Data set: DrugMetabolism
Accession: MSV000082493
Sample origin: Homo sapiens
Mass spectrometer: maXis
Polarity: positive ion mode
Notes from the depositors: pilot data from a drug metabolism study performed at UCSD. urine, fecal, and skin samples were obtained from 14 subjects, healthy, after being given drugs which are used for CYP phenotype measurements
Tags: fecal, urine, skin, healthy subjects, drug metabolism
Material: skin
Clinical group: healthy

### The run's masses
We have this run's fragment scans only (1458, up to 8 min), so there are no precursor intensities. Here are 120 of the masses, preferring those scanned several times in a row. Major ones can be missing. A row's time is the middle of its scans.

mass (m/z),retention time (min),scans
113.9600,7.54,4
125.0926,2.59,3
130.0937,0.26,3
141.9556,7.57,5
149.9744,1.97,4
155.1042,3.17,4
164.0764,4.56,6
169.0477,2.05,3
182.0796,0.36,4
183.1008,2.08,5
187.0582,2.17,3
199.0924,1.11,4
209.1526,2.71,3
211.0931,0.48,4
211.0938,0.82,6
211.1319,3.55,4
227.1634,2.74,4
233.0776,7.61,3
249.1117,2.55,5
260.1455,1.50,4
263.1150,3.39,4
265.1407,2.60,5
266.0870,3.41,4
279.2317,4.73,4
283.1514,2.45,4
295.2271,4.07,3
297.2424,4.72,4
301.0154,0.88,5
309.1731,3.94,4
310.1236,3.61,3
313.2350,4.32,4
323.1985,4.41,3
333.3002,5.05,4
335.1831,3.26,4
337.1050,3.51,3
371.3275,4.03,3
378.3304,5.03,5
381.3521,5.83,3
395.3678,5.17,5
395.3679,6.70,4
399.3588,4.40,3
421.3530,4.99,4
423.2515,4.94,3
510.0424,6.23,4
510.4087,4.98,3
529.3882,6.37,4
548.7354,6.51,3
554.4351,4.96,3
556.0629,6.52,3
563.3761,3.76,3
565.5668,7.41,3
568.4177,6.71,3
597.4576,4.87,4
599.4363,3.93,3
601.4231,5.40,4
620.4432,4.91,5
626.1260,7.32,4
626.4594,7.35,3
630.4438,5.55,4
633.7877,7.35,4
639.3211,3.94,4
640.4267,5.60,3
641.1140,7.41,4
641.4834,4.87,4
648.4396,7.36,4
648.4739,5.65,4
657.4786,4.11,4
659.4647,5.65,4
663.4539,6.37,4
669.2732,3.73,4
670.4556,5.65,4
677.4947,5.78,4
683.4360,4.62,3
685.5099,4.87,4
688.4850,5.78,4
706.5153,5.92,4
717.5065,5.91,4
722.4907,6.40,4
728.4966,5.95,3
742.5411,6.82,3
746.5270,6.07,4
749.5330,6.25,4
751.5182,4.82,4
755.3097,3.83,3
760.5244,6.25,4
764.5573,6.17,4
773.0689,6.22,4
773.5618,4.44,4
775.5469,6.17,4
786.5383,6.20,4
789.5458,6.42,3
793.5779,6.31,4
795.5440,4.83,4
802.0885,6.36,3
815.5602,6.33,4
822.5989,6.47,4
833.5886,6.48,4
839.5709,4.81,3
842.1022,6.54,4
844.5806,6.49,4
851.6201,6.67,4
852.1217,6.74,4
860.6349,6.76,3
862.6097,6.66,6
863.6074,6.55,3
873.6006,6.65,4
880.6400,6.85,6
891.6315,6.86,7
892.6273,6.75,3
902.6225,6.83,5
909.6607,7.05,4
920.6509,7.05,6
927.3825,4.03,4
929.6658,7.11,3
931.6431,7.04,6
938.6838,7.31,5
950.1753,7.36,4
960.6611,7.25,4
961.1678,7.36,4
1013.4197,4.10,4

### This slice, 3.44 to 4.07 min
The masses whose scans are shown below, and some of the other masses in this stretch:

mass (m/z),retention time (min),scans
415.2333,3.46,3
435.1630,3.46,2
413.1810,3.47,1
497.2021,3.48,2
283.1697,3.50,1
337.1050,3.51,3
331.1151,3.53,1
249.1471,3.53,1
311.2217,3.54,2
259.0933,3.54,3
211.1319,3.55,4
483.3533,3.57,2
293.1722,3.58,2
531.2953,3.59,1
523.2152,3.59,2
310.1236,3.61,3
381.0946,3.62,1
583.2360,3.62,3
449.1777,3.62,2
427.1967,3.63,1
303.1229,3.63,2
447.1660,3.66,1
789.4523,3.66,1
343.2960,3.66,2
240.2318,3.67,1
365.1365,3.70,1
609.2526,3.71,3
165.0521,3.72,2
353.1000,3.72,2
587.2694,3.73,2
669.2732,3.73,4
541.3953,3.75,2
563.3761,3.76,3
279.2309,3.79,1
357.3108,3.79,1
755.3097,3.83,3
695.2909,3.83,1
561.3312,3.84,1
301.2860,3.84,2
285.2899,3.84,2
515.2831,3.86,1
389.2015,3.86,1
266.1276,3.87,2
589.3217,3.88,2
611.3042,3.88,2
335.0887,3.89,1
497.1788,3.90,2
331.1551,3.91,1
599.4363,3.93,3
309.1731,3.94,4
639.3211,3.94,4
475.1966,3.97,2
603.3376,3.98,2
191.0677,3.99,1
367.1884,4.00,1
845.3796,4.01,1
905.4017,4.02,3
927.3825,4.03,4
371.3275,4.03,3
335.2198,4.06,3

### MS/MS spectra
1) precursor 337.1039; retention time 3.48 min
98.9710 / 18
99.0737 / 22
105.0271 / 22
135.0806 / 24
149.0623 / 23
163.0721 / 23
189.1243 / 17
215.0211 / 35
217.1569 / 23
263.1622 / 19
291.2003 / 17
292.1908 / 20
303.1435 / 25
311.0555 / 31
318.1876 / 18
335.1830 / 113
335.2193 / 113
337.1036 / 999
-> Tentative composition C18H18NaO5+. Another ion of the same compound would help confirm this.

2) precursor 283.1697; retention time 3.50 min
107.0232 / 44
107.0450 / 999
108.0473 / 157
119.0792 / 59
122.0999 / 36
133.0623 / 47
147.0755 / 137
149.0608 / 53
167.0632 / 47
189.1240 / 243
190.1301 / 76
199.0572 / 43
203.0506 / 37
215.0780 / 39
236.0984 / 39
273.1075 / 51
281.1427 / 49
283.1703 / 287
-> Tentative composition C19H23O2+. This scan alone may not settle the call. Much of the strong signal is not assigned to this ion.

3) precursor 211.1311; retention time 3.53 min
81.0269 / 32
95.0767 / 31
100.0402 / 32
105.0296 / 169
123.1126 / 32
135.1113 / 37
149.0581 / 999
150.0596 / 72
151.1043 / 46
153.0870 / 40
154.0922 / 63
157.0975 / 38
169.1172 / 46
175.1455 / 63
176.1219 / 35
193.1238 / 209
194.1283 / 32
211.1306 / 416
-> Likely formula C12H18O3 ([M+H]+, ion C12H19O3+). This scan alone may not settle the call.
Peaks:
149.0581: C9H9O2+
211.1306: C12H19O3+ precursor

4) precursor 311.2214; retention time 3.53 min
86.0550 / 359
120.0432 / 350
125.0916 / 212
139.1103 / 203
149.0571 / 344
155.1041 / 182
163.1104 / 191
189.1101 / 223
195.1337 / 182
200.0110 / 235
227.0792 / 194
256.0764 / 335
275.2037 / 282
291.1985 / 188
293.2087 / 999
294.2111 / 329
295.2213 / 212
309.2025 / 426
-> The ion is C18H31O4+. This scan alone may not settle the call. Much of the strong signal is not assigned to this ion.

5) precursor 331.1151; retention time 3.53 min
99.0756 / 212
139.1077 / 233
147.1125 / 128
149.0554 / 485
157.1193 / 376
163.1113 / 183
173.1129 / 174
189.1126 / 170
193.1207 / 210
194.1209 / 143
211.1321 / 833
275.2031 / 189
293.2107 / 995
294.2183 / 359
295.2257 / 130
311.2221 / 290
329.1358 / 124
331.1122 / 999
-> Tentative composition C16H20NaO6+. This scan alone may not settle the call. Much of the strong signal is not assigned to this ion.

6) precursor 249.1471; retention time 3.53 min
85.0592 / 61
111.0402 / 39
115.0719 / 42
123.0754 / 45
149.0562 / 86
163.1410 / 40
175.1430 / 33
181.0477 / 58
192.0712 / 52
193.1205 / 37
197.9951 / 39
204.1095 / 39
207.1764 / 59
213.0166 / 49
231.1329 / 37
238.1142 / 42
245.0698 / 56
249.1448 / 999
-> Tentative composition C13H22NaO3+. Another ion of the same compound would help confirm this.

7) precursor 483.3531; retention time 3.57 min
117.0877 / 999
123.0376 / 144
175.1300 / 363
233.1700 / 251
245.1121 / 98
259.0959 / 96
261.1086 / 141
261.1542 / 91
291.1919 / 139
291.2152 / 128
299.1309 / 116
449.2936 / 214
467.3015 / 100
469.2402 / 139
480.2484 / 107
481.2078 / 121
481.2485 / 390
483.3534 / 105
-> Tentative composition C24H51O9+. This scan alone may not settle the call. Much of the strong signal is not assigned to this ion.

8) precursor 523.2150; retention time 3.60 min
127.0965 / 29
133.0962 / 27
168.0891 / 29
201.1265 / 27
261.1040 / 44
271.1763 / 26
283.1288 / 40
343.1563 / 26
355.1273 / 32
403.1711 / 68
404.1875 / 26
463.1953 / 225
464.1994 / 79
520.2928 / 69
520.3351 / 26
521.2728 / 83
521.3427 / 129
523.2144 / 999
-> Tentative composition C24H36NaO11+. This scan alone may not settle the call.

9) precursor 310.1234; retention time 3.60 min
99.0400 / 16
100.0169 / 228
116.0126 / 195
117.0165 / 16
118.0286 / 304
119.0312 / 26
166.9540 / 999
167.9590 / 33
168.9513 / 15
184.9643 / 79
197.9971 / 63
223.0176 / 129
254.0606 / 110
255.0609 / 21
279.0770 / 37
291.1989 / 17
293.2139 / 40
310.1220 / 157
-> Likely formula C12H24NO4PS ([M+H]+, ion C12H25NO4PS+).
Peaks:
118.0286: C7H4NO+
166.9540: C3H4O4PS+
197.9971: C4H9NO4PS+
223.0176: C7H12O4PS+ (loss of C5H13N)
254.0606: C8H17NO4PS+ (loss of C4H8)
310.1220: C12H25NO4PS+ precursor

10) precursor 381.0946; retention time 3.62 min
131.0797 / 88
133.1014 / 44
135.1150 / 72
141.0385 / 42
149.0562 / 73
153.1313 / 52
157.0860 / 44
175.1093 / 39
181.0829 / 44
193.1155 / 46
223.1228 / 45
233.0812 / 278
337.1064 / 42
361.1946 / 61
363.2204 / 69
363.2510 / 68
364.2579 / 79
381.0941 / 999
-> Losses from the precursor: CO2 to 337.1064. Small ions: 131.0797 C5H11N2O2+. Candidate ion formulas, none certain: C13H21N2O9S+, score 0.09. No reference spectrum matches.

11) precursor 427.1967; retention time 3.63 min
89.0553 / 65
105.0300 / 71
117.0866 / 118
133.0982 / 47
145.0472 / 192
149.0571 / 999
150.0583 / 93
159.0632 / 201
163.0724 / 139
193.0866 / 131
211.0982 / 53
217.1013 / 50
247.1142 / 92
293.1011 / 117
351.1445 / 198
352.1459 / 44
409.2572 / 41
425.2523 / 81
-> Tentative composition C25H28N2NaO3+. Another ion of the same compound would help confirm this.
Peaks:
149.0571: C7H10NaO2+
163.0724: C8H12NaO2+
193.0866: C11H13O3+
217.1013: C17H13+

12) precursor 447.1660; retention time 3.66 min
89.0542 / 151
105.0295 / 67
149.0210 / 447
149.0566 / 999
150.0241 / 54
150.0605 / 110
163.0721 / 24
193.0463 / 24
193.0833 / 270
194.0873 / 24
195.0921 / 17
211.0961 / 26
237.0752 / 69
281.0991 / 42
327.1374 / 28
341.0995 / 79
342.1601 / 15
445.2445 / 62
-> Tentative composition C23H27O9+. This scan alone may not settle the call. Much of the strong signal is not assigned to this ion.

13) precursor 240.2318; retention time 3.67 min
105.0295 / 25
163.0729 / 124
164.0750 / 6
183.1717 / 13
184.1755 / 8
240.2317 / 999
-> Tentative composition C15H30NO+. Possibly formed in the source.

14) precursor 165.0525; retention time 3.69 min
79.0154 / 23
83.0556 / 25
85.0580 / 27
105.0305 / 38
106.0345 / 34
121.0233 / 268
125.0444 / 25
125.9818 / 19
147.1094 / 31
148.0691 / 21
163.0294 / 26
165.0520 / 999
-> Tentative composition C7H10NaO3+. This scan alone may not settle the call.

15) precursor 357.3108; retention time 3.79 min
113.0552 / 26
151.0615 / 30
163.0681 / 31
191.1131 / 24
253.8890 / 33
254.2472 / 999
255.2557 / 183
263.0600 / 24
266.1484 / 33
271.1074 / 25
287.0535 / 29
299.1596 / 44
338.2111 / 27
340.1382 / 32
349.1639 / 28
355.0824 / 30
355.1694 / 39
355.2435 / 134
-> Tentative composition C20H41N2O3+.
Peaks:
254.2472: C16H32NO+

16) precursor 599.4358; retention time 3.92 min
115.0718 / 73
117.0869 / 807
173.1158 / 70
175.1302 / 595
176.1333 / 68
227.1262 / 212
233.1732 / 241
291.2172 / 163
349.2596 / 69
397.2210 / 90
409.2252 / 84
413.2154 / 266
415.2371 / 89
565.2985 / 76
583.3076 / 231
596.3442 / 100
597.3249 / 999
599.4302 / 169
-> The ion is C30H63O11+. Much of the strong signal is not assigned to this ion.

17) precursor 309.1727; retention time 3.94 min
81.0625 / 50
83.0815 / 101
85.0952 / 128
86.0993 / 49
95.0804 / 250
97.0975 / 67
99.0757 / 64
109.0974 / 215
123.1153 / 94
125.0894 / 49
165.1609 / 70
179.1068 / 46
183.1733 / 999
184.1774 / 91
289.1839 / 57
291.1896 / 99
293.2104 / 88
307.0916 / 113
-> Tentative composition C14H29O5S+.
Peaks:
123.1153: C9H15+
179.1068: C11H15O2+
183.1733: C12H23O+
Chance of each structure for C14H28O5S [M+H]+:
2-dodecanoyloxyethanesulfonic acid, CCCCCCCCCCCC(=O)OCCS(=O)(=O)O (32%)
none of these (68%)

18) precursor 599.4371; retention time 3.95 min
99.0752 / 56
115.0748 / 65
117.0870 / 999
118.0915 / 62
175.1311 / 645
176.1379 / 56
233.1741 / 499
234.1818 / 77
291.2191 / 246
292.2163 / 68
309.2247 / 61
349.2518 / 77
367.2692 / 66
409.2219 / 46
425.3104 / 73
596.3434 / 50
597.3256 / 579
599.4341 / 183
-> The ion is C30H63O11+.

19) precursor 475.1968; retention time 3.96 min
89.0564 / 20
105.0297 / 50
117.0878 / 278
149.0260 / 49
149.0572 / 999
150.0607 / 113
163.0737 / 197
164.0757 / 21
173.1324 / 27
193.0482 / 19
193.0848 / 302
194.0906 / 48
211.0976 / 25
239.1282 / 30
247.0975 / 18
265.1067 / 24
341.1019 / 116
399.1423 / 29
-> Tentative composition C25H31O9+. This scan alone may not settle the call. Much of the strong signal is not assigned to this ion.

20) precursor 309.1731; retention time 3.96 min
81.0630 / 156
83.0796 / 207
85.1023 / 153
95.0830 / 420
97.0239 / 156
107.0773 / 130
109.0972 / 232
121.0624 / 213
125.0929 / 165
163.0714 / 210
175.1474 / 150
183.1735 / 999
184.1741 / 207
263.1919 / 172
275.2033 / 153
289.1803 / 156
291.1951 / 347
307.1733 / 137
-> Small ions: 85.1023 C6H13+. No confident formula. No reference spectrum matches.

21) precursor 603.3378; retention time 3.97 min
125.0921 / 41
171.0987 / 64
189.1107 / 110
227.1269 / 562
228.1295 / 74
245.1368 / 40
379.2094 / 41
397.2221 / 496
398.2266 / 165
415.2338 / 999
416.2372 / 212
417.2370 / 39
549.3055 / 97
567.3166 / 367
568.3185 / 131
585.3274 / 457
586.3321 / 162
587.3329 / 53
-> Tentative composition C30H51O12+.
Peaks:
189.1107: C9H17O4+
227.1269: C12H19O4+
379.2094: C21H31O6+
397.2221: C21H33O7+
415.2338: C21H35O8+
549.3055: C30H45O9+ (loss of 3 H2O)
567.3166: C30H47O10+ (loss of 2 H2O)
585.3274: C30H49O11+ (loss of H2O)

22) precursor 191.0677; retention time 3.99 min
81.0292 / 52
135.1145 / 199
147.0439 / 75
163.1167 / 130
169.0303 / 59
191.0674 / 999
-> Tentative composition C9H12NaO3+.

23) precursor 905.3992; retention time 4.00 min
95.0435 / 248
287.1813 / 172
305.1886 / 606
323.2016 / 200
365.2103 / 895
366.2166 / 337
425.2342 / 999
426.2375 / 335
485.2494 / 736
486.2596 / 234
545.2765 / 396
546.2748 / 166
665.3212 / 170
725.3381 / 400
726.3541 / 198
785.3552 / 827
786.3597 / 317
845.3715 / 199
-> Losses from the precursor: C2H4O2 to 845.3715, C6H12O6 to 725.3381. No confident formula. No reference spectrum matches.

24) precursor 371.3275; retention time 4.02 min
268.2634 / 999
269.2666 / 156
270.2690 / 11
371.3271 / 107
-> Tentative composition C21H43N2O3+.
Peaks:
268.2634: C17H34NO+
371.3271: C21H43N2O3+ precursor

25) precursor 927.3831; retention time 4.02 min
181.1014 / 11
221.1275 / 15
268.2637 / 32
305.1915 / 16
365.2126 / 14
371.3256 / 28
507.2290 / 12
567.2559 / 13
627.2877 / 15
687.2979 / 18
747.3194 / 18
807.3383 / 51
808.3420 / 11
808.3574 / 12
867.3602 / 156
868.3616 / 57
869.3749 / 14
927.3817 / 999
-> Losses from the precursor: C2H4O2 to 867.3602, C6H12O6 to 747.3194. No confident formula. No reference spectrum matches.

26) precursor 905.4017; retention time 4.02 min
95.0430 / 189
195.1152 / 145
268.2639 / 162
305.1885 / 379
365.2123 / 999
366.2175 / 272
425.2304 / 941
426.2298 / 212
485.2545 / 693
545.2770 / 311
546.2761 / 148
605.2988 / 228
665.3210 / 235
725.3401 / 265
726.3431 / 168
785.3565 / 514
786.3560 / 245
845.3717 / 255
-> Losses from the precursor: C2H4O2 to 845.3717, C6H12O6 to 725.3401. No confident formula. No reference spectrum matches.

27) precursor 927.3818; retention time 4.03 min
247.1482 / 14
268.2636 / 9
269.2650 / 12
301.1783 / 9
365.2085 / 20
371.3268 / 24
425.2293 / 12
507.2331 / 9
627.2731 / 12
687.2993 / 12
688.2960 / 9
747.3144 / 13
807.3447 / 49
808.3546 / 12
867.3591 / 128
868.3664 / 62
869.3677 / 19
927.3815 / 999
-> Losses from the precursor: C2H4O2 to 867.3591, C6H12O6 to 747.3144. No confident formula. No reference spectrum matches.

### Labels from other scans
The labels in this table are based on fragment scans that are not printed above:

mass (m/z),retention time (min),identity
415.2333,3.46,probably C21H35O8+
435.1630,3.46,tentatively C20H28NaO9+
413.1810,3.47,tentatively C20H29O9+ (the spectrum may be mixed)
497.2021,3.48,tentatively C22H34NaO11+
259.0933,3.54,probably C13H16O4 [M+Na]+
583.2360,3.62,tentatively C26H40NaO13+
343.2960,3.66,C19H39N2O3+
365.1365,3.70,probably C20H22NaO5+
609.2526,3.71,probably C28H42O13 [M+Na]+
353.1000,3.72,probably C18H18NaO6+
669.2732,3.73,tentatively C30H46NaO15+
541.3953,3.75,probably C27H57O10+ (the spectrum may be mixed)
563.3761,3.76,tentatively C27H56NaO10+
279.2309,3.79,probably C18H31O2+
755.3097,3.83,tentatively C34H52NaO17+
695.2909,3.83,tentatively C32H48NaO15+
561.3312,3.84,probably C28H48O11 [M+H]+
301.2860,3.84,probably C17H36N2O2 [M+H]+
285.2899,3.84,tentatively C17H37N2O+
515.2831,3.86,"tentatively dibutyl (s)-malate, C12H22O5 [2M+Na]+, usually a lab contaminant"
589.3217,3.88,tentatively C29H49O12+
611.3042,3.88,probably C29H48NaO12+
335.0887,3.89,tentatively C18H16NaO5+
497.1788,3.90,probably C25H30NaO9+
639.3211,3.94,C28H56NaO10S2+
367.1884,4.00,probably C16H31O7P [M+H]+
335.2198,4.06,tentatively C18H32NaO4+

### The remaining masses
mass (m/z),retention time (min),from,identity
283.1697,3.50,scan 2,tentatively C19H23O2+ (the spectrum may be mixed)
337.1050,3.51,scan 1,tentatively C18H18NaO5+
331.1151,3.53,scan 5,tentatively C16H20NaO6+ (the spectrum may be mixed)
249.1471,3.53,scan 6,tentatively C13H22NaO3+
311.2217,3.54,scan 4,probably C18H31O4+ (the spectrum may be mixed)
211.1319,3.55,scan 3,probably C12H18O3 [M+H]+
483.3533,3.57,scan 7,tentatively C24H51O9+ (the spectrum may be mixed)
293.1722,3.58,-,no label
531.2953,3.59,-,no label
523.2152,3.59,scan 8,tentatively C24H36NaO11+
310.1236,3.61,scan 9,probably C12H24NO4PS [M+H]+
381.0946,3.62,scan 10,no label
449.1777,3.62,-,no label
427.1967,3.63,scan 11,tentatively C25H28N2NaO3+
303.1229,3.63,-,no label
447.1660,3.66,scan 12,tentatively C23H27O9+ (the spectrum may be mixed)
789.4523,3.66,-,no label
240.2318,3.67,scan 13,tentatively C15H30NO+
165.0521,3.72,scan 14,tentatively C7H10NaO3+
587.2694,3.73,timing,probably [M+H]+ of the molecule that gives 609.2526 (C28H42O13)
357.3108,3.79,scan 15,tentatively C20H41N2O3+
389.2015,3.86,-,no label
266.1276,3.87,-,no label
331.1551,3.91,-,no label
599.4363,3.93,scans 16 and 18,probably C30H63O11+ (the spectrum may be mixed)
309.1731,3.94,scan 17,tentatively C14H29O5S+
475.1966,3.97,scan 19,tentatively C25H31O9+ (the spectrum may be mixed)
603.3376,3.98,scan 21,tentatively C30H51O12+
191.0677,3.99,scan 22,tentatively C9H12NaO3+
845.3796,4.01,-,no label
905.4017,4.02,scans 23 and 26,no label
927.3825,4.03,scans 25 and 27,no label
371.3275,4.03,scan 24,tentatively C21H43N2O3+

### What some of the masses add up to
- At 3.71 min, 2 masses probably come from one molecule, C28H42O13: 609.2526 [M+Na]+ and 587.2694 [M+H]+.